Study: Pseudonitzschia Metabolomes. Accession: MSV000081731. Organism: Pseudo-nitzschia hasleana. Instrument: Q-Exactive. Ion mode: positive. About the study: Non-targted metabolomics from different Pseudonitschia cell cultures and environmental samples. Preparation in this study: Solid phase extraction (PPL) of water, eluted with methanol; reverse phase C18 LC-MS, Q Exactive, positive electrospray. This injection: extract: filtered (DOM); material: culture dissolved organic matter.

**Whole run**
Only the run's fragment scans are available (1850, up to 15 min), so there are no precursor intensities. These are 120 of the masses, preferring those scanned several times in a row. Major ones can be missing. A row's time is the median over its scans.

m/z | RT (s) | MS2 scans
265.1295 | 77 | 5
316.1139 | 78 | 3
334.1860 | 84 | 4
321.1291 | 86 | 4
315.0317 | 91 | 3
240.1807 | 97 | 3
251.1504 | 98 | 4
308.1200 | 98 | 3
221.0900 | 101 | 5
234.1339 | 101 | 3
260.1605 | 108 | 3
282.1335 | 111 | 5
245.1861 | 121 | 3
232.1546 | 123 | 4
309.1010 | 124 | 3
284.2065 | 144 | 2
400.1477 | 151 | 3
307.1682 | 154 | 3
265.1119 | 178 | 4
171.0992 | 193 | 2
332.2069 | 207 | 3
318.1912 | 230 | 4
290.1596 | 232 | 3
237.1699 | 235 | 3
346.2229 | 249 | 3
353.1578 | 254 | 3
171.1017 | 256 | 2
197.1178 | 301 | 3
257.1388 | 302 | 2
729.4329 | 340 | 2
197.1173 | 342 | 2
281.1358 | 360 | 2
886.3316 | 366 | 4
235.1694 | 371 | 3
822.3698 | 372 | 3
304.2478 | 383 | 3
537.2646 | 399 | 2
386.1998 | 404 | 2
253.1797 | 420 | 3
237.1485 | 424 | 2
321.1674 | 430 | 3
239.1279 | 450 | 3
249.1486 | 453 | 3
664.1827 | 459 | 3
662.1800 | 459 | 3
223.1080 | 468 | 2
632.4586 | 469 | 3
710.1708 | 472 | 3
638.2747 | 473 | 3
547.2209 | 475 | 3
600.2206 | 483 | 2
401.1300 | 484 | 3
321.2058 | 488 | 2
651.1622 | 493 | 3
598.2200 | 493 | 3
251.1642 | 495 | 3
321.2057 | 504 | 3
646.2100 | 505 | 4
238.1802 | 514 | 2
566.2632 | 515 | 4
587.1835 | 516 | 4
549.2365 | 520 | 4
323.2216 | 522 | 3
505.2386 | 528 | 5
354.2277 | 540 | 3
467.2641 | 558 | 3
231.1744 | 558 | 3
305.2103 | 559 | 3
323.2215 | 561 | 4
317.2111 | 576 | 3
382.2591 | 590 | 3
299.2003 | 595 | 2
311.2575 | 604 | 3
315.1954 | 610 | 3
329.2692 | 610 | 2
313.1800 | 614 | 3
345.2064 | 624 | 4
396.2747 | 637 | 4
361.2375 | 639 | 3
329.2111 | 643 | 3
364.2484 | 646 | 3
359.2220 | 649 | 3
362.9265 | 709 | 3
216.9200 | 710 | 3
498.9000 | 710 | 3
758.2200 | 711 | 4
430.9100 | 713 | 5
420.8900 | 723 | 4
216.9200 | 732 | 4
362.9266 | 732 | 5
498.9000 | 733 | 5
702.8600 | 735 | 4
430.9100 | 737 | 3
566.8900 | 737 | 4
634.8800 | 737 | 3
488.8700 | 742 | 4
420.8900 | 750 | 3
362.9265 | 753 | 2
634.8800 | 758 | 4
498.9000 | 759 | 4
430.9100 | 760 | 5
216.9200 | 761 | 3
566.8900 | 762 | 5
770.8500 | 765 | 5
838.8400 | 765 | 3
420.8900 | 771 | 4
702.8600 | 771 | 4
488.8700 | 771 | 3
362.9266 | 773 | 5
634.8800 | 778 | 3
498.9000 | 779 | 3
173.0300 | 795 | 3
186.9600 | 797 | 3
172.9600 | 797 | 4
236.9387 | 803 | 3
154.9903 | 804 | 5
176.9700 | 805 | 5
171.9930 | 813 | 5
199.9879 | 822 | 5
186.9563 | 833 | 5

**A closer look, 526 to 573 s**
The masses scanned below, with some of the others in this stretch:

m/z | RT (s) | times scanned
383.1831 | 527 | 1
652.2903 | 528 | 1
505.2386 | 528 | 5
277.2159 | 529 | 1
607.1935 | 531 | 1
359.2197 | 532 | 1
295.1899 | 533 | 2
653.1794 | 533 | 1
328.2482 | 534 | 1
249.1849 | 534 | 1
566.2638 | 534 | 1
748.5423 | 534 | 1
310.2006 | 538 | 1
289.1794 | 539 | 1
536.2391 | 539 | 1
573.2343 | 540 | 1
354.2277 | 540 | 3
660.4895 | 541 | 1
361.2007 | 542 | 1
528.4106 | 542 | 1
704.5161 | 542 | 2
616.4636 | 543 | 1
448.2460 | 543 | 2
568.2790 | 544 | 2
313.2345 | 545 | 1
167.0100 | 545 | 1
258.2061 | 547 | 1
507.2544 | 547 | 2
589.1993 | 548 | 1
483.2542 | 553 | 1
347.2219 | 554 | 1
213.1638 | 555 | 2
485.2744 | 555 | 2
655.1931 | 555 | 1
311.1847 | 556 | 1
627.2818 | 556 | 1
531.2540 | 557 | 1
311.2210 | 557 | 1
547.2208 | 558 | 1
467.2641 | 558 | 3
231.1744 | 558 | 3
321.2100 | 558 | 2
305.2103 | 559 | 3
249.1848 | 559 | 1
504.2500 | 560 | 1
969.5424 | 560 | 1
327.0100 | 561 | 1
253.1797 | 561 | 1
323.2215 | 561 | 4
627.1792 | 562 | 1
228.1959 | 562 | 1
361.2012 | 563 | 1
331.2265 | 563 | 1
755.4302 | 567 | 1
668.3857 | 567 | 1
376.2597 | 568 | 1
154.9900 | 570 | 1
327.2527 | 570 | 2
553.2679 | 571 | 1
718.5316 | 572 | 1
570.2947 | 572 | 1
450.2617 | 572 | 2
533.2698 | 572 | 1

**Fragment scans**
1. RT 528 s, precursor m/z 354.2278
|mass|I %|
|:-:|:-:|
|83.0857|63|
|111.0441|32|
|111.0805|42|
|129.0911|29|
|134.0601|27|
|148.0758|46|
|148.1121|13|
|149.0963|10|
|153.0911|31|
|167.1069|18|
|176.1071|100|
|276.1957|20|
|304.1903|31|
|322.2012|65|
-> Composition C19H32NO5+; not identified further.
Peak assignments:
- 83.0857: C6H11+
- 111.0441: C6H7O2+
- 111.0805: C7H11O+
- 129.0911: C7H13O2+
- 134.0601: C8H8NO+
- 148.0758: C9H10NO+
- 148.1121: C10H14N+
- 149.0963: C10H13O+
- 153.0911: C9H13O2+
- 167.1069: C10H15O2+
- 176.1071: C11H14NO+
- 276.1957: C17H26NO2+ (loss of C2H6O3)
- 304.1903: C18H26NO3+
- 322.2012: C18H28NO4+ (loss of CH4O)

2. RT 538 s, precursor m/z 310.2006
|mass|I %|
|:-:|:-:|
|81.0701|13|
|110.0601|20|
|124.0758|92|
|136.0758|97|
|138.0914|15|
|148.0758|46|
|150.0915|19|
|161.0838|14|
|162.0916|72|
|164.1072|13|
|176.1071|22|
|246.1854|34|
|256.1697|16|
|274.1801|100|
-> Ion C17H28NO4+, likely [M+H]+ of C17H27NO4; structure open.
Peak assignments:
- 81.0701: C6H9+
- 110.0601: C6H8NO+
- 124.0758: C7H10NO+
- 136.0758: C8H10NO+
- 138.0914: C8H12NO+
- 148.0758: C9H10NO+
- 150.0915: C9H12NO+
- 161.0838: C10H11NO+•
- 162.0916: C10H12NO+
- 164.1072: C10H14NO+
- 176.1071: C11H14NO+
- 246.1854: C16H24NO+ (loss of CH2O2 + H2O)
- 256.1697: C17H22NO+ (loss of 3 H2O)
- 274.1801: C17H24NO2+ (loss of 2 H2O)

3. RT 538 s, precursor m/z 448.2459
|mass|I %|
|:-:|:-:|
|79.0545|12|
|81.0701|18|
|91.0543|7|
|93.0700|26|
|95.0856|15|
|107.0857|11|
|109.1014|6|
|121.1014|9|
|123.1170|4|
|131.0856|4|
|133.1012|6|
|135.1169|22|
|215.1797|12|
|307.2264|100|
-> [M+H]+ of LPE 16:3, C21H38NO7P (rule-based lipid annotation).
Peak assignments:
- 79.0545: C6H7+
- 81.0701: C6H9+
- 91.0543: C7H7+
- 93.0700: C7H9+
- 95.0856: C7H11+
- 107.0857: C8H11+
- 109.1014: C8H13+
- 121.1014: C9H13+
- 123.1170: C9H15+
- 131.0856: C10H11+
- 133.1012: C10H13+
- 135.1169: C10H15+
- 215.1797: C16H23+
- 307.2264: C19H31O3+

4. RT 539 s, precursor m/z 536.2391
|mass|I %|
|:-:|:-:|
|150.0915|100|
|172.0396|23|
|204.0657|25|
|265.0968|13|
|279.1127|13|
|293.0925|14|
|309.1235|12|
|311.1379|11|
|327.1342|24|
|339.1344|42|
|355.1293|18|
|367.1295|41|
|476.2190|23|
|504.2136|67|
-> Ion C29H34N3O7+, likely [M+H]+ of C29H33N3O7; structure open.
Peak assignments:
- 150.0915: C9H12NO+
- 172.0396: C10H6NO2+
- 204.0657: C11H10NO3+
- 265.0968: C16H13N2O2+
- 279.1127: C17H15N2O2+
- 293.0925: C17H13N2O3+
- 309.1235: C18H17N2O3+
- 327.1342: C18H19N2O4+
- 339.1344: C19H19N2O4+
- 355.1293: C19H19N2O5+
- 367.1295: C20H19N2O5+
- 476.2190: C27H30N3O5+ (loss of C2H4O2)
- 504.2136: C28H30N3O6+ (loss of CH4O)

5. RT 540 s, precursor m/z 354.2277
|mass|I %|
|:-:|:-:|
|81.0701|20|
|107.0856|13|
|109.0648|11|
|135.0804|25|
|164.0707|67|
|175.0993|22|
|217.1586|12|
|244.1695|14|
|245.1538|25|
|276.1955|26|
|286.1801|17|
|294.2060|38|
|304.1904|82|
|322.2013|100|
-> Ion C19H32NO5+, likely [M+H]+ of C19H31NO5; structure open.
Peak assignments:
- 81.0701: C6H9+
- 107.0856: C8H11+
- 109.0648: C7H9O+
- 135.0804: C9H11O+
- 164.0707: C9H10NO2+
- 175.0993: C11H13NO+•
- 217.1586: C15H21O+
- 244.1695: C16H22NO+
- 245.1538: C16H21O2+
- 276.1955: C17H26NO2+ (loss of C2H6O3)
- 286.1801: C18H24NO2+
- 294.2060: C17H28NO3+ (loss of C2H4O2)
- 304.1904: C18H26NO3+
- 322.2013: C18H28NO4+ (loss of CH4O)

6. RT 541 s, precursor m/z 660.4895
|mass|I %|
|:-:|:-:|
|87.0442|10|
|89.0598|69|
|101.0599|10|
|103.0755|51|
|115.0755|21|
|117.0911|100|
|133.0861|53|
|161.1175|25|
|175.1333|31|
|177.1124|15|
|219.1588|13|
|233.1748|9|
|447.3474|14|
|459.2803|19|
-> Ion C32H70NO12+, likely [M+NH4]+ of C32H66O12; structure open.
Ranked candidates for C32H66O12 [M+NH4]+:
- CC(O)COC(C)COC(C)COC(C)COC(C)COC(C)COC(C)COC(C)COC(C)COC(C)COCCO (in silico) 8%
- CC(CO)OCC(C)OCC(C)OCC(C)OCC(C)OCC(C)OCC(C)OCC(C)OCC(C)OCC(C)OCCO (in silico) 6%
- CCOCC(O)COC(C)COC(C)COC(C)COC(C)COC(C)COC(C)COC(C)COC(C)COC(C)CO 4%
- something else 82%
Peak assignments:
- 87.0442: C4H7O2+
- 89.0598: C4H9O2+
- 101.0599: C5H9O2+
- 103.0755: C5H11O2+
- 115.0755: C6H11O2+
- 117.0911: C6H13O2+
- 133.0861: C6H13O3+
- 161.1175: C8H17O3+
- 175.1333: C9H19O3+
- 177.1124: C8H17O4+
- 219.1588: C11H23O4+
- 233.1748: C12H25O4+
- 459.2803: C20H43O11+

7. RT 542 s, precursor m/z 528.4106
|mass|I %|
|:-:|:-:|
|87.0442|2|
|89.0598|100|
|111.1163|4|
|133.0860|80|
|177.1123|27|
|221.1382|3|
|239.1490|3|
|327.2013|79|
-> Ion C26H58NO9+, likely [M+NH4]+ of C26H54O9; structure open.
Ranked candidates for C26H54O9 [M+NH4]+:
- CCCCCCCCCCC(O)COCCOCCOCCOCCOCCOCCOCCO 15%
- OCCCCCCCCCCCCOCCOCCOCCOCCOCCOCCOCCO (in silico) 5%
- CCCCCCCCCCCC(O)OCCOCCOCCOCCOCCOCCOCCO (in silico) 3%
- something else 77%
Peak assignments:
- 89.0598: C4H9O2+
- 111.1163: C8H15+
- 133.0860: C6H13O3+
- 177.1123: C8H17O4+
- 327.2013: C14H31O8+

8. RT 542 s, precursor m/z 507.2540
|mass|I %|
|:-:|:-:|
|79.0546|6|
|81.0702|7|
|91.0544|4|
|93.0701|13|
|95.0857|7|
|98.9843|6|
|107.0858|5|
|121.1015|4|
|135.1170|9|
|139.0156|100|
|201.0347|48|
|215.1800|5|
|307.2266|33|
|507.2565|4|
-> Low-mass fragments fit 135.1170 C10H15+, 95.0857 C7H11+, 93.0701 C7H9+, 81.0702 C6H9+, 79.0546 C6H7+.

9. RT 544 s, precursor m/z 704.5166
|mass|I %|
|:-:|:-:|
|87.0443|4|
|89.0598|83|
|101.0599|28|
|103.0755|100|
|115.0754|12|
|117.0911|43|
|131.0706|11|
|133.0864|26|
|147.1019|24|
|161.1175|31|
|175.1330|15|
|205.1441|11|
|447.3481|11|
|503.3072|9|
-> Ion C34H74NO13+, likely [M+NH4]+ of C34H70O13; structure open. Class: Organooxygen compounds.
Peak assignments:
- 87.0443: C4H7O2+
- 89.0598: C4H9O2+
- 101.0599: C5H9O2+
- 103.0755: C5H11O2+
- 115.0754: C6H11O2+
- 117.0911: C6H13O2+
- 131.0706: C6H11O3+
- 133.0864: C6H13O3+
- 147.1019: C7H15O3+
- 161.1175: C8H17O3+
- 175.1330: C9H19O3+
- 205.1441: C10H21O4+
- 503.3072: C22H47O12+

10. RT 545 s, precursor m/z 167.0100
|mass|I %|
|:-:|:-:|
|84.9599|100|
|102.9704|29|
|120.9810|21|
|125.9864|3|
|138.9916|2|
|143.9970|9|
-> Probably not a sample metabolite as such: calcium adduct ion, CaC3H8N2O2Na+.

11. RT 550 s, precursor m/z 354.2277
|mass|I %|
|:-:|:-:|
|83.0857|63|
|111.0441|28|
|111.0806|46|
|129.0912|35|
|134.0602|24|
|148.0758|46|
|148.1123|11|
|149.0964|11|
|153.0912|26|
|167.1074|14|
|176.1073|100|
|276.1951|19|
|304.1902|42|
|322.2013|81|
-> Ion C19H32NO5+, likely [M+H]+ of C19H31NO5; structure open.
Peak assignments:
- 83.0857: C6H11+
- 111.0441: C6H7O2+
- 111.0806: C7H11O+
- 129.0912: C7H13O2+
- 134.0602: C8H8NO+
- 148.0758: C9H10NO+
- 148.1123: C10H14N+
- 149.0964: C10H13O+
- 153.0912: C9H13O2+
- 167.1074: C10H15O2+
- 176.1073: C11H14NO+
- 276.1951: C17H26NO2+ (loss of C2H6O3)
- 304.1902: C18H26NO3+
- 322.2013: C18H28NO4+ (loss of CH4O)

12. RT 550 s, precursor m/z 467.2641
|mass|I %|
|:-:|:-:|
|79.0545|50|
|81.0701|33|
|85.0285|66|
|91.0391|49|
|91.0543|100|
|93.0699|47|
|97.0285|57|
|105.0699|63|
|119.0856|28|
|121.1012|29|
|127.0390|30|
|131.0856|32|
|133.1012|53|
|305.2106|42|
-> Probably MGMG 16:4, C25H40O9, as [M+H-H2O]+.
Peak assignments:
- 79.0545: C6H7+
- 81.0701: C6H9+
- 85.0285: C4H5O2+
- 91.0391: C3H7O3+
- 91.0543: C7H7+
- 93.0699: C7H9+
- 97.0285: C5H5O2+
- 105.0699: C8H9+
- 119.0856: C9H11+
- 121.1012: C9H13+
- 127.0390: C6H7O3+
- 131.0856: C10H11+
- 133.1012: C10H13+
- 305.2106: C19H29O3+

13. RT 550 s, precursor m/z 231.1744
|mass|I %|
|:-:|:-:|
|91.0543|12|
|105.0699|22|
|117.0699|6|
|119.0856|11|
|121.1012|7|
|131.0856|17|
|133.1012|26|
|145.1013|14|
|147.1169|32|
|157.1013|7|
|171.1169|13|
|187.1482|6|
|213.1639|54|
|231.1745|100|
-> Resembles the [M+H-2H2O]+ spectrum of 5-hydroxyculmorin (CC1(C)C(O)CCC2(C)C3C(O)CC2(C)C(O)C31, m/z 219.1743); the precursor differs by +C. 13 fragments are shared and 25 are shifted. Ion formula C16H23O+. The link is tentative.
Peak assignments:
- 91.0543: C7H7+
- 105.0699: C8H9+
- 117.0699: C9H9+
- 119.0856: C9H11+
- 121.1012: C9H13+
- 131.0856: C10H11+
- 133.1012: C10H13+ (loss of C6H10O)
- 145.1013: C11H13+ (loss of C5H10O)
- 147.1169: C11H15+ (loss of C5H8O)
- 157.1013: C12H13+ (loss of C4H10O)
- 171.1169: C13H15+ (loss of C3H8O)
- 187.1482: C14H19+ (loss of C2H4O)
- 213.1639: C16H21+ (loss of H2O)
- 231.1745: C16H23O+ precursor

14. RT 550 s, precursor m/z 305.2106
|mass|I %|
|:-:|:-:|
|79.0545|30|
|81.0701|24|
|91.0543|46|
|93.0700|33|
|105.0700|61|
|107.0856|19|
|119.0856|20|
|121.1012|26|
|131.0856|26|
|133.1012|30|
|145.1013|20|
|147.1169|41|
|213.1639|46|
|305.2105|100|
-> A weak lead: MG 16:4, C19H30O4, [M+H-H2O]+.
Peak assignments:
- 79.0545: C6H7+
- 81.0701: C6H9+
- 91.0543: C7H7+
- 93.0700: C7H9+
- 105.0700: C8H9+
- 107.0856: C8H11+
- 119.0856: C9H11+
- 121.1012: C9H13+
- 131.0856: C10H11+
- 133.1012: C10H13+
- 145.1013: C11H13+
- 147.1169: C11H15+
- 213.1639: C16H21+ (loss of C3H8O3)
- 305.2105: C19H29O3+ precursor

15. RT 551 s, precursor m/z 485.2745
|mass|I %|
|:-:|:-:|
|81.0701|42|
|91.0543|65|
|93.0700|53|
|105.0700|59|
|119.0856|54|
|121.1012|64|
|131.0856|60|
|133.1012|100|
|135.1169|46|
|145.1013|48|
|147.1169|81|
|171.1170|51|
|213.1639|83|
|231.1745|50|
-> Appears at about the same time as scan 12, and the two masses fit one molecule, C25H40O9, as [M+H-H2O]+ there and [M+H]+ here. That would make the ion C25H41O9+.
Peak assignments:
- 81.0701: C6H9+
- 91.0543: C7H7+
- 93.0700: C7H9+
- 105.0700: C8H9+
- 119.0856: C9H11+
- 121.1012: C9H13+
- 131.0856: C10H11+
- 133.1012: C10H13+
- 135.1169: C10H15+
- 145.1013: C11H13+
- 147.1169: C11H15+
- 171.1170: C13H15+
- 213.1639: C16H21+
- 231.1745: C16H23O+

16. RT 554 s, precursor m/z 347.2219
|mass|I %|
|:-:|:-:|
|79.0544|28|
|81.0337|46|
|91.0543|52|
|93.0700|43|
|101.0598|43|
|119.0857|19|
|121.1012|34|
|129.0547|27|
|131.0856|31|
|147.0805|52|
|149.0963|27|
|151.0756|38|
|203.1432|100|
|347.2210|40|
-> Composition C21H31O4+; not identified further.
Peak assignments:
- 79.0544: C6H7+
- 81.0337: C5H5O+
- 91.0543: C7H7+
- 93.0700: C7H9+
- 101.0598: C5H9O2+
- 119.0857: C9H11+
- 121.1012: C9H13+
- 129.0547: C6H9O3+
- 131.0856: C10H11+
- 147.0805: C10H11O+
- 149.0963: C10H13O+
- 151.0756: C9H11O2+
- 203.1432: C14H19O+
- 347.2210: C21H31O4+ precursor

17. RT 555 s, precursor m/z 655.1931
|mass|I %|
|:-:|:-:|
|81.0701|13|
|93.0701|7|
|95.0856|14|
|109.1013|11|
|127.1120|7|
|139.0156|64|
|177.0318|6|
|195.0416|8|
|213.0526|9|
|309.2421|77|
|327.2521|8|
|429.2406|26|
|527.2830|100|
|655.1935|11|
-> Low-mass fragments fit 127.1120 C8H15O+, 109.1013 C8H13+, 95.0856 C7H11+, 93.0701 C7H9+, 81.0701 C6H9+.

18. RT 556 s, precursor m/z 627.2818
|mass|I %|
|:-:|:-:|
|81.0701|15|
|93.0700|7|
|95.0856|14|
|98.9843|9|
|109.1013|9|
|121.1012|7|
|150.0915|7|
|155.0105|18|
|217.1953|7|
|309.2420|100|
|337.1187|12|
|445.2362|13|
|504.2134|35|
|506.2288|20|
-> Ion C35H39N4O7+, likely [M+H]+ of C35H38N4O7; structure open.

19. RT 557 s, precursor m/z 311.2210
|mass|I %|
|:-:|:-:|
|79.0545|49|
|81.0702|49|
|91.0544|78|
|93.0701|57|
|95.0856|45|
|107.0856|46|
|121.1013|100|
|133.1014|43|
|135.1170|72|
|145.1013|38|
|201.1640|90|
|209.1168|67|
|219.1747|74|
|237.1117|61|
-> A weak lead: MG 15:3, C18H30O4, [M+H]+.
Peak assignments:
- 79.0545: C6H7+
- 81.0702: C6H9+
- 91.0544: C7H7+
- 93.0701: C7H9+
- 95.0856: C7H11+
- 107.0856: C8H11+
- 121.1013: C9H13+
- 133.1014: C10H13+
- 135.1170: C10H15+
- 145.1013: C11H13+
- 201.1640: C15H21+
- 209.1168: C12H17O3+
- 219.1747: C15H23O+ (loss of C3H8O3)

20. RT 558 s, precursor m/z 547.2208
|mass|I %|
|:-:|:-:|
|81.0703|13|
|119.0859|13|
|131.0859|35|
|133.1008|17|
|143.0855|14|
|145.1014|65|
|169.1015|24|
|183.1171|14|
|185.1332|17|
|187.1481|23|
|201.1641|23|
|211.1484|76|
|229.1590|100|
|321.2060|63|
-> A weak lead: SQMG 16:5, C25H38O11S, [M+H]+.
Peak assignments:
- 81.0703: C6H9+
- 119.0859: C9H11+
- 131.0859: C10H11+
- 133.1008: C10H13+
- 143.0855: C11H11+
- 145.1014: C11H13+
- 169.1015: C13H13+
- 183.1171: C14H15+
- 185.1332: C14H17+
- 187.1481: C14H19+
- 201.1641: C15H21+
- 211.1484: C16H19+
- 229.1590: C16H21O+
- 321.2060: C19H29O4+

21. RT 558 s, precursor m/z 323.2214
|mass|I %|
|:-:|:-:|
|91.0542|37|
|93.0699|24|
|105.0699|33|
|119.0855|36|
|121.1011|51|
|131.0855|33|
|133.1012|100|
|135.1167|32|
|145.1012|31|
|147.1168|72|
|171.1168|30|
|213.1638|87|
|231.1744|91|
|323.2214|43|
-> Comes out with scan 14, and the two masses fit one molecule, C19H30O4, as [M+H-H2O]+ there and [M+H]+ here. So this ion is probably C19H31O4+.
Peak assignments:
- 91.0542: C7H7+
- 93.0699: C7H9+
- 105.0699: C8H9+
- 119.0855: C9H11+
- 121.1011: C9H13+
- 131.0855: C10H11+
- 133.1012: C10H13+
- 135.1167: C10H15+
- 145.1012: C11H13+
- 147.1168: C11H15+
- 171.1168: C13H15+
- 213.1638: C16H21+
- 323.2214: C19H31O4+ precursor

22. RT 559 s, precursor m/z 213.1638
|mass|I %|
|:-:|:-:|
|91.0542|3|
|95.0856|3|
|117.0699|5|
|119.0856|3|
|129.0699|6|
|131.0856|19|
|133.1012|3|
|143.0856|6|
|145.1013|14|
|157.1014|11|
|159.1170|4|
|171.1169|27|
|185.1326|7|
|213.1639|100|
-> Composition C16H21+; not identified further.
Peak assignments:
- 91.0542: C7H7+
- 95.0856: C7H11+
- 117.0699: C9H9+ (loss of C7H12)
- 119.0856: C9H11+ (loss of C7H10)
- 129.0699: C10H9+ (loss of C6H12)
- 131.0856: C10H11+ (loss of C6H10)
- 133.1012: C10H13+ (loss of C6H8)
- 143.0856: C11H11+ (loss of C5H10)
- 145.1013: C11H13+ (loss of C5H8)
- 157.1014: C12H13+ (loss of C4H8)
- 159.1170: C12H15+ (loss of C4H6)
- 171.1169: C13H15+ (loss of C3H6)
- 185.1326: C14H17+ (loss of C2H4)
- 213.1639: C16H21+ precursor

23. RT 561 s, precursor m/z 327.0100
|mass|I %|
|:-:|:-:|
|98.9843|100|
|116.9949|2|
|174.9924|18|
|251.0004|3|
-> Tentative composition C9H19Cl3O4P+.
Ranked candidates for C9H18Cl3O4P [M+H]+:
- Tris(2-chloropropyl) phosphate, CC(Cl)COP(=O)(OCC(C)Cl)OCC(C)Cl 39%
- Tris(1-chloro-2-propyl)phosphate, CC(CCl)OP(=O)(OC(C)CCl)OC(C)CCl 17%
- bis(1-chloropropan-2-yl) 2-chloropropyl phosphate, CC(Cl)COP(=O)(OC(C)CCl)OC(C)CCl 6%
- 1-chloropropan-2-yl bis(2-chloropropyl) phosphate, CC(Cl)COP(=O)(OCC(C)Cl)OC(C)CCl 4%
- Tris(3-chloropropyl) phosphate, O=P(OCCCCl)(OCCCCl)OCCCCl 4%
- something else 30%

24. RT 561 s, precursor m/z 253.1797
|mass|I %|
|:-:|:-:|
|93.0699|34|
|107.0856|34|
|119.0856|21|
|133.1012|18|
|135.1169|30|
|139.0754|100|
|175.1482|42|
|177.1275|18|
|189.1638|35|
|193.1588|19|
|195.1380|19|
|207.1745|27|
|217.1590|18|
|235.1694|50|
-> Ion C15H25O3+, likely [M+H]+ of C15H24O3; structure open.
Peak assignments:
- 93.0699: C7H9+
- 107.0856: C8H11+
- 119.0856: C9H11+
- 133.1012: C10H13+
- 135.1169: C10H15+
- 139.0754: C8H11O2+
- 175.1482: C13H19+ (loss of C2H6O3)
- 177.1275: C12H17O+ (loss of C3H8O2)
- 189.1638: C14H21+ (loss of CH2O2 + H2O)
- 193.1588: C13H21O+ (loss of C2H4O2)
- 195.1380: C12H19O2+ (loss of C3H6O)
- 207.1745: C14H23O+ (loss of CH2O2)
- 217.1590: C15H21O+ (loss of 2 H2O)
- 235.1694: C15H23O2+ (loss of H2O)

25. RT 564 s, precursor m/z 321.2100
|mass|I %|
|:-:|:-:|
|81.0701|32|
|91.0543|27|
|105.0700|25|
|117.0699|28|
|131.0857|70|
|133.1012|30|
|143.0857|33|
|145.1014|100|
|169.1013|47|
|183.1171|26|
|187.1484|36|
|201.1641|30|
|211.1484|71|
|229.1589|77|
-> Low-mass fragments fit 145.1014 C11H13+, 143.0857 C11H11+, 133.1012 C10H13+, 131.0857 C10H11+, 117.0699 C9H9+, 105.0700 C8H9+, 91.0543 C7H7+, 81.0701 C6H9+.

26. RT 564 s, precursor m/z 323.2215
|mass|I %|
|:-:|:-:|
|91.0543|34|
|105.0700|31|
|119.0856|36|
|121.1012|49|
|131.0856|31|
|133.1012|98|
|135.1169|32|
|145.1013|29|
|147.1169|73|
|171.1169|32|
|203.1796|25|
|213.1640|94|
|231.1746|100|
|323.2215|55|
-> This mass peaks at the same time as that of scan 14, and together they fit one molecule, C19H30O4, as [M+H-H2O]+ there and [M+H]+ here. So this ion is probably C19H31O4+.
Peak assignments:
- 91.0543: C7H7+
- 105.0700: C8H9+
- 119.0856: C9H11+
- 121.1012: C9H13+
- 131.0856: C10H11+
- 133.1012: C10H13+
- 135.1169: C10H15+
- 145.1013: C11H13+
- 147.1169: C11H15+
- 171.1169: C13H15+
- 203.1796: C15H23+
- 213.1640: C16H21+
- 231.1746: C16H23O+ (loss of C3H8O3)
- 323.2215: C19H31O4+ precursor

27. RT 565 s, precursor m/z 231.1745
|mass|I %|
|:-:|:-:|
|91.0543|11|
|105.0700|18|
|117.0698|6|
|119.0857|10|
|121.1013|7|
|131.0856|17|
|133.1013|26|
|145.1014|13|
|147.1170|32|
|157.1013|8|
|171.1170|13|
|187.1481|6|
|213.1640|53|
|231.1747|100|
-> Composition C16H23O+; not identified further.
Peak assignments:
- 91.0543: C7H7+
- 105.0700: C8H9+
- 117.0698: C9H9+
- 119.0857: C9H11+
- 121.1013: C9H13+
- 131.0856: C10H11+
- 133.1013: C10H13+ (loss of C6H10O)
- 145.1014: C11H13+ (loss of C5H10O)
- 147.1170: C11H15+ (loss of C5H8O)
- 157.1013: C12H13+ (loss of C4H10O)
- 171.1170: C13H15+ (loss of C3H8O)
- 187.1481: C14H19+ (loss of C2H4O)
- 213.1640: C16H21+ (loss of H2O)
- 231.1747: C16H23O+ precursor

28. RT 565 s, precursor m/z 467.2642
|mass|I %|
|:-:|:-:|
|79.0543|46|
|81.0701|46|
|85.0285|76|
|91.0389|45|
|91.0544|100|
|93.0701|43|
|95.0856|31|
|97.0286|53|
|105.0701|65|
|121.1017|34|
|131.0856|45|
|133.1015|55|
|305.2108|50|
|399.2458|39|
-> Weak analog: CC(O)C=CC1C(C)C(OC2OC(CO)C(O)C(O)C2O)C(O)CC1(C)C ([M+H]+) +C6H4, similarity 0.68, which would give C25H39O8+. Formula candidates: C25H39O8+ 0.87. Assuming C25H39O8+: assigned product ions: 305.2108 C19H29O3+, 133.1015 C10H13+, 131.0856 C10H11+, 121.1017 C9H13+, 105.0701 C8H9+, 97.0286 C5H5O2+, 95.0856 C7H11+, 93.0701 C7H9+, 91.0544 C7H7+, 91.0389 C3H7O3+, 85.0285 C4H5O2+, 81.0701 C6H9+, 79.0543 C6H7+. Losses from the precursor: C6H10O5 to 305.2108.

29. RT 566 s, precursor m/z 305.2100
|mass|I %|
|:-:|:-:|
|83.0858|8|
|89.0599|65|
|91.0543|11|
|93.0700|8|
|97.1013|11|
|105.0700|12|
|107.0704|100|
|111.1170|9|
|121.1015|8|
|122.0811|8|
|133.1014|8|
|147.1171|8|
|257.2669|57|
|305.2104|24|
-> Tentative composition C19H29O3+. A better scan would help confirm this.
Peak assignments:
- 83.0858: C6H11+
- 91.0543: C7H7+
- 93.0700: C7H9+
- 97.1013: C7H13+
- 105.0700: C8H9+
- 107.0704: C4H11O3+
- 111.1170: C8H15+
- 121.1015: C9H13+
- 133.1014: C10H13+
- 147.1171: C11H15+
- 305.2104: C19H29O3+ precursor

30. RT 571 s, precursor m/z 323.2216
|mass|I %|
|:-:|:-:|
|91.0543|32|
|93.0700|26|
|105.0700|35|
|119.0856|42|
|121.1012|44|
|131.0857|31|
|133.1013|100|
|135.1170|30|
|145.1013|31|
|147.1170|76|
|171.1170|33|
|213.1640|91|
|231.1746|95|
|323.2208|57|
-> This mass peaks at the same time as that of scan 14, and the two masses fit one molecule, C19H30O4, as [M+H-H2O]+ there and [M+H]+ here. So this ion is probably C19H31O4+.
Peak assignments:
- 91.0543: C7H7+
- 93.0700: C7H9+
- 105.0700: C8H9+
- 119.0856: C9H11+
- 121.1012: C9H13+
- 131.0857: C10H11+
- 133.1013: C10H13+
- 135.1170: C10H15+
- 145.1013: C11H13+
- 147.1170: C11H15+
- 171.1170: C13H15+
- 213.1640: C16H21+
- 231.1746: C16H23O+ (loss of C3H8O3)
- 323.2208: C19H31O4+ precursor

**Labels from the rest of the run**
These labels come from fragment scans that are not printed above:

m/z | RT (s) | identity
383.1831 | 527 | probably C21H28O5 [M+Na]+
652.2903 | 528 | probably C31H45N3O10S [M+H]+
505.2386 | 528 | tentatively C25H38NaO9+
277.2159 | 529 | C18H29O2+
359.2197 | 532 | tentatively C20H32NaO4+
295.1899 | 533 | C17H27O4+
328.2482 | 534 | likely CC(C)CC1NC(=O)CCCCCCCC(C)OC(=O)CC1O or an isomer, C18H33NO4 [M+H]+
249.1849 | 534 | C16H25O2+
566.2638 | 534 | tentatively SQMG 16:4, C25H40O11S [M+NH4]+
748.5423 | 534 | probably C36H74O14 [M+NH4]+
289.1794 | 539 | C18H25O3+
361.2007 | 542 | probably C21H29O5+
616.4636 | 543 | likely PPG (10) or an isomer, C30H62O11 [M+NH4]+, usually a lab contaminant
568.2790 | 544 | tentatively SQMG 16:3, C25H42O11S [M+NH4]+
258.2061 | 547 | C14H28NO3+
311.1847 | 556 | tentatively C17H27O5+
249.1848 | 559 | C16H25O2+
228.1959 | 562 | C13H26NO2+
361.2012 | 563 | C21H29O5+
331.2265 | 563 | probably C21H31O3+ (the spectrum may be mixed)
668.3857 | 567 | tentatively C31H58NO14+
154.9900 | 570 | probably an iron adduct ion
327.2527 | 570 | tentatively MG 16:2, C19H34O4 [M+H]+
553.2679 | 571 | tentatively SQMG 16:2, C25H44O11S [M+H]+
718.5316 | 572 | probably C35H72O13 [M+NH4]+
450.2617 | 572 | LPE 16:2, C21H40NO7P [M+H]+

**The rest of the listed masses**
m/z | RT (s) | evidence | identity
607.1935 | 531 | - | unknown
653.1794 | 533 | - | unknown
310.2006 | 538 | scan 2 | probably C17H27NO4 [M+H]+
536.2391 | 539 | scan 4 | probably C29H33N3O7 [M+H]+
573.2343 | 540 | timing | probably [M+Na]+ of the molecule that gives 568.2790 (tentatively SQMG 16:3)
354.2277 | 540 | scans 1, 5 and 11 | probably C19H31NO5 [M+H]+
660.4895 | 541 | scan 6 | probably C32H66O12 [M+NH4]+
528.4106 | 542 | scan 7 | probably C26H54O9 [M+NH4]+
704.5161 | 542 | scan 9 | probably C34H70O13 [M+NH4]+
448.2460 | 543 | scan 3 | LPE 16:3, C21H38NO7P [M+H]+
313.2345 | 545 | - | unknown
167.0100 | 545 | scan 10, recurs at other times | probably a calcium adduct ion (perhaps background, or a peak's tail)
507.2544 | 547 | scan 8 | unknown
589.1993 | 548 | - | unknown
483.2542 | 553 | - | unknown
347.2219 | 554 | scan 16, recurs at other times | C21H31O4+ (perhaps background, or a peak's tail)
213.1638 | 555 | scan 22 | C16H21+
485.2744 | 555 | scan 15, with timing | probably [M+H]+ of the molecule that gives 467.2641 (likely MGMG 16:4)
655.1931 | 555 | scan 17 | unknown
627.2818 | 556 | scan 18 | probably C35H38N4O7 [M+H]+
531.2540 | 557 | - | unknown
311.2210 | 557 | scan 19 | tentatively MG 15:3, C18H30O4 [M+H]+
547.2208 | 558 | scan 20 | tentatively SQMG 16:5, C25H38O11S [M+H]+
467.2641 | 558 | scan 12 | likely MGMG 16:4, C25H40O9 [M+H-H2O]+
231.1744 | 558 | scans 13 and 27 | C16H23O+
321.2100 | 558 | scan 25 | unknown
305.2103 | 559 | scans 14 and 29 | tentatively MG 16:4, C19H30O4 [M+H-H2O]+
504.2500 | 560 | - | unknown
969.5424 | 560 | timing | probably [2M+H]+ of the molecule that gives 467.2641 (likely MGMG 16:4)
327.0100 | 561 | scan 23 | tentatively C9H19Cl3O4P+
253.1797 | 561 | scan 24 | probably C15H24O3 [M+H]+
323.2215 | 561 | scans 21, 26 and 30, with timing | probably [M+H]+ of the molecule that gives 305.2103 (tentatively MG 16:4)
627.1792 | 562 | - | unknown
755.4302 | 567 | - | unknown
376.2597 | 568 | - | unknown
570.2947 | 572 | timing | probably [M+NH4]+ of the molecule that gives 553.2679 (tentatively SQMG 16:2)
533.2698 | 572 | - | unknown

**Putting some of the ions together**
- At 544 s, 2 masses probably come from one molecule, tentatively SQMG 16:3 (C25H42O11S): 568.2790 [M+NH4]+ and 573.2343 [M+Na]+.
- At 558 s, 3 masses probably come from one molecule, likely MGMG 16:4 (C25H40O9): 467.2641 [M+H-H2O]+, 485.2744 [M+H]+ and 969.5424 [2M+H]+.
- At 559 s, 2 masses probably come from one molecule, tentatively MG 16:4 (C19H30O4): 305.2103 [M+H-H2O]+ and 323.2215 [M+H]+.
- At 571 s, 2 masses probably come from one molecule, tentatively SQMG 16:2 (C25H44O11S): 553.2679 [M+H]+ and 570.2947 [M+NH4]+.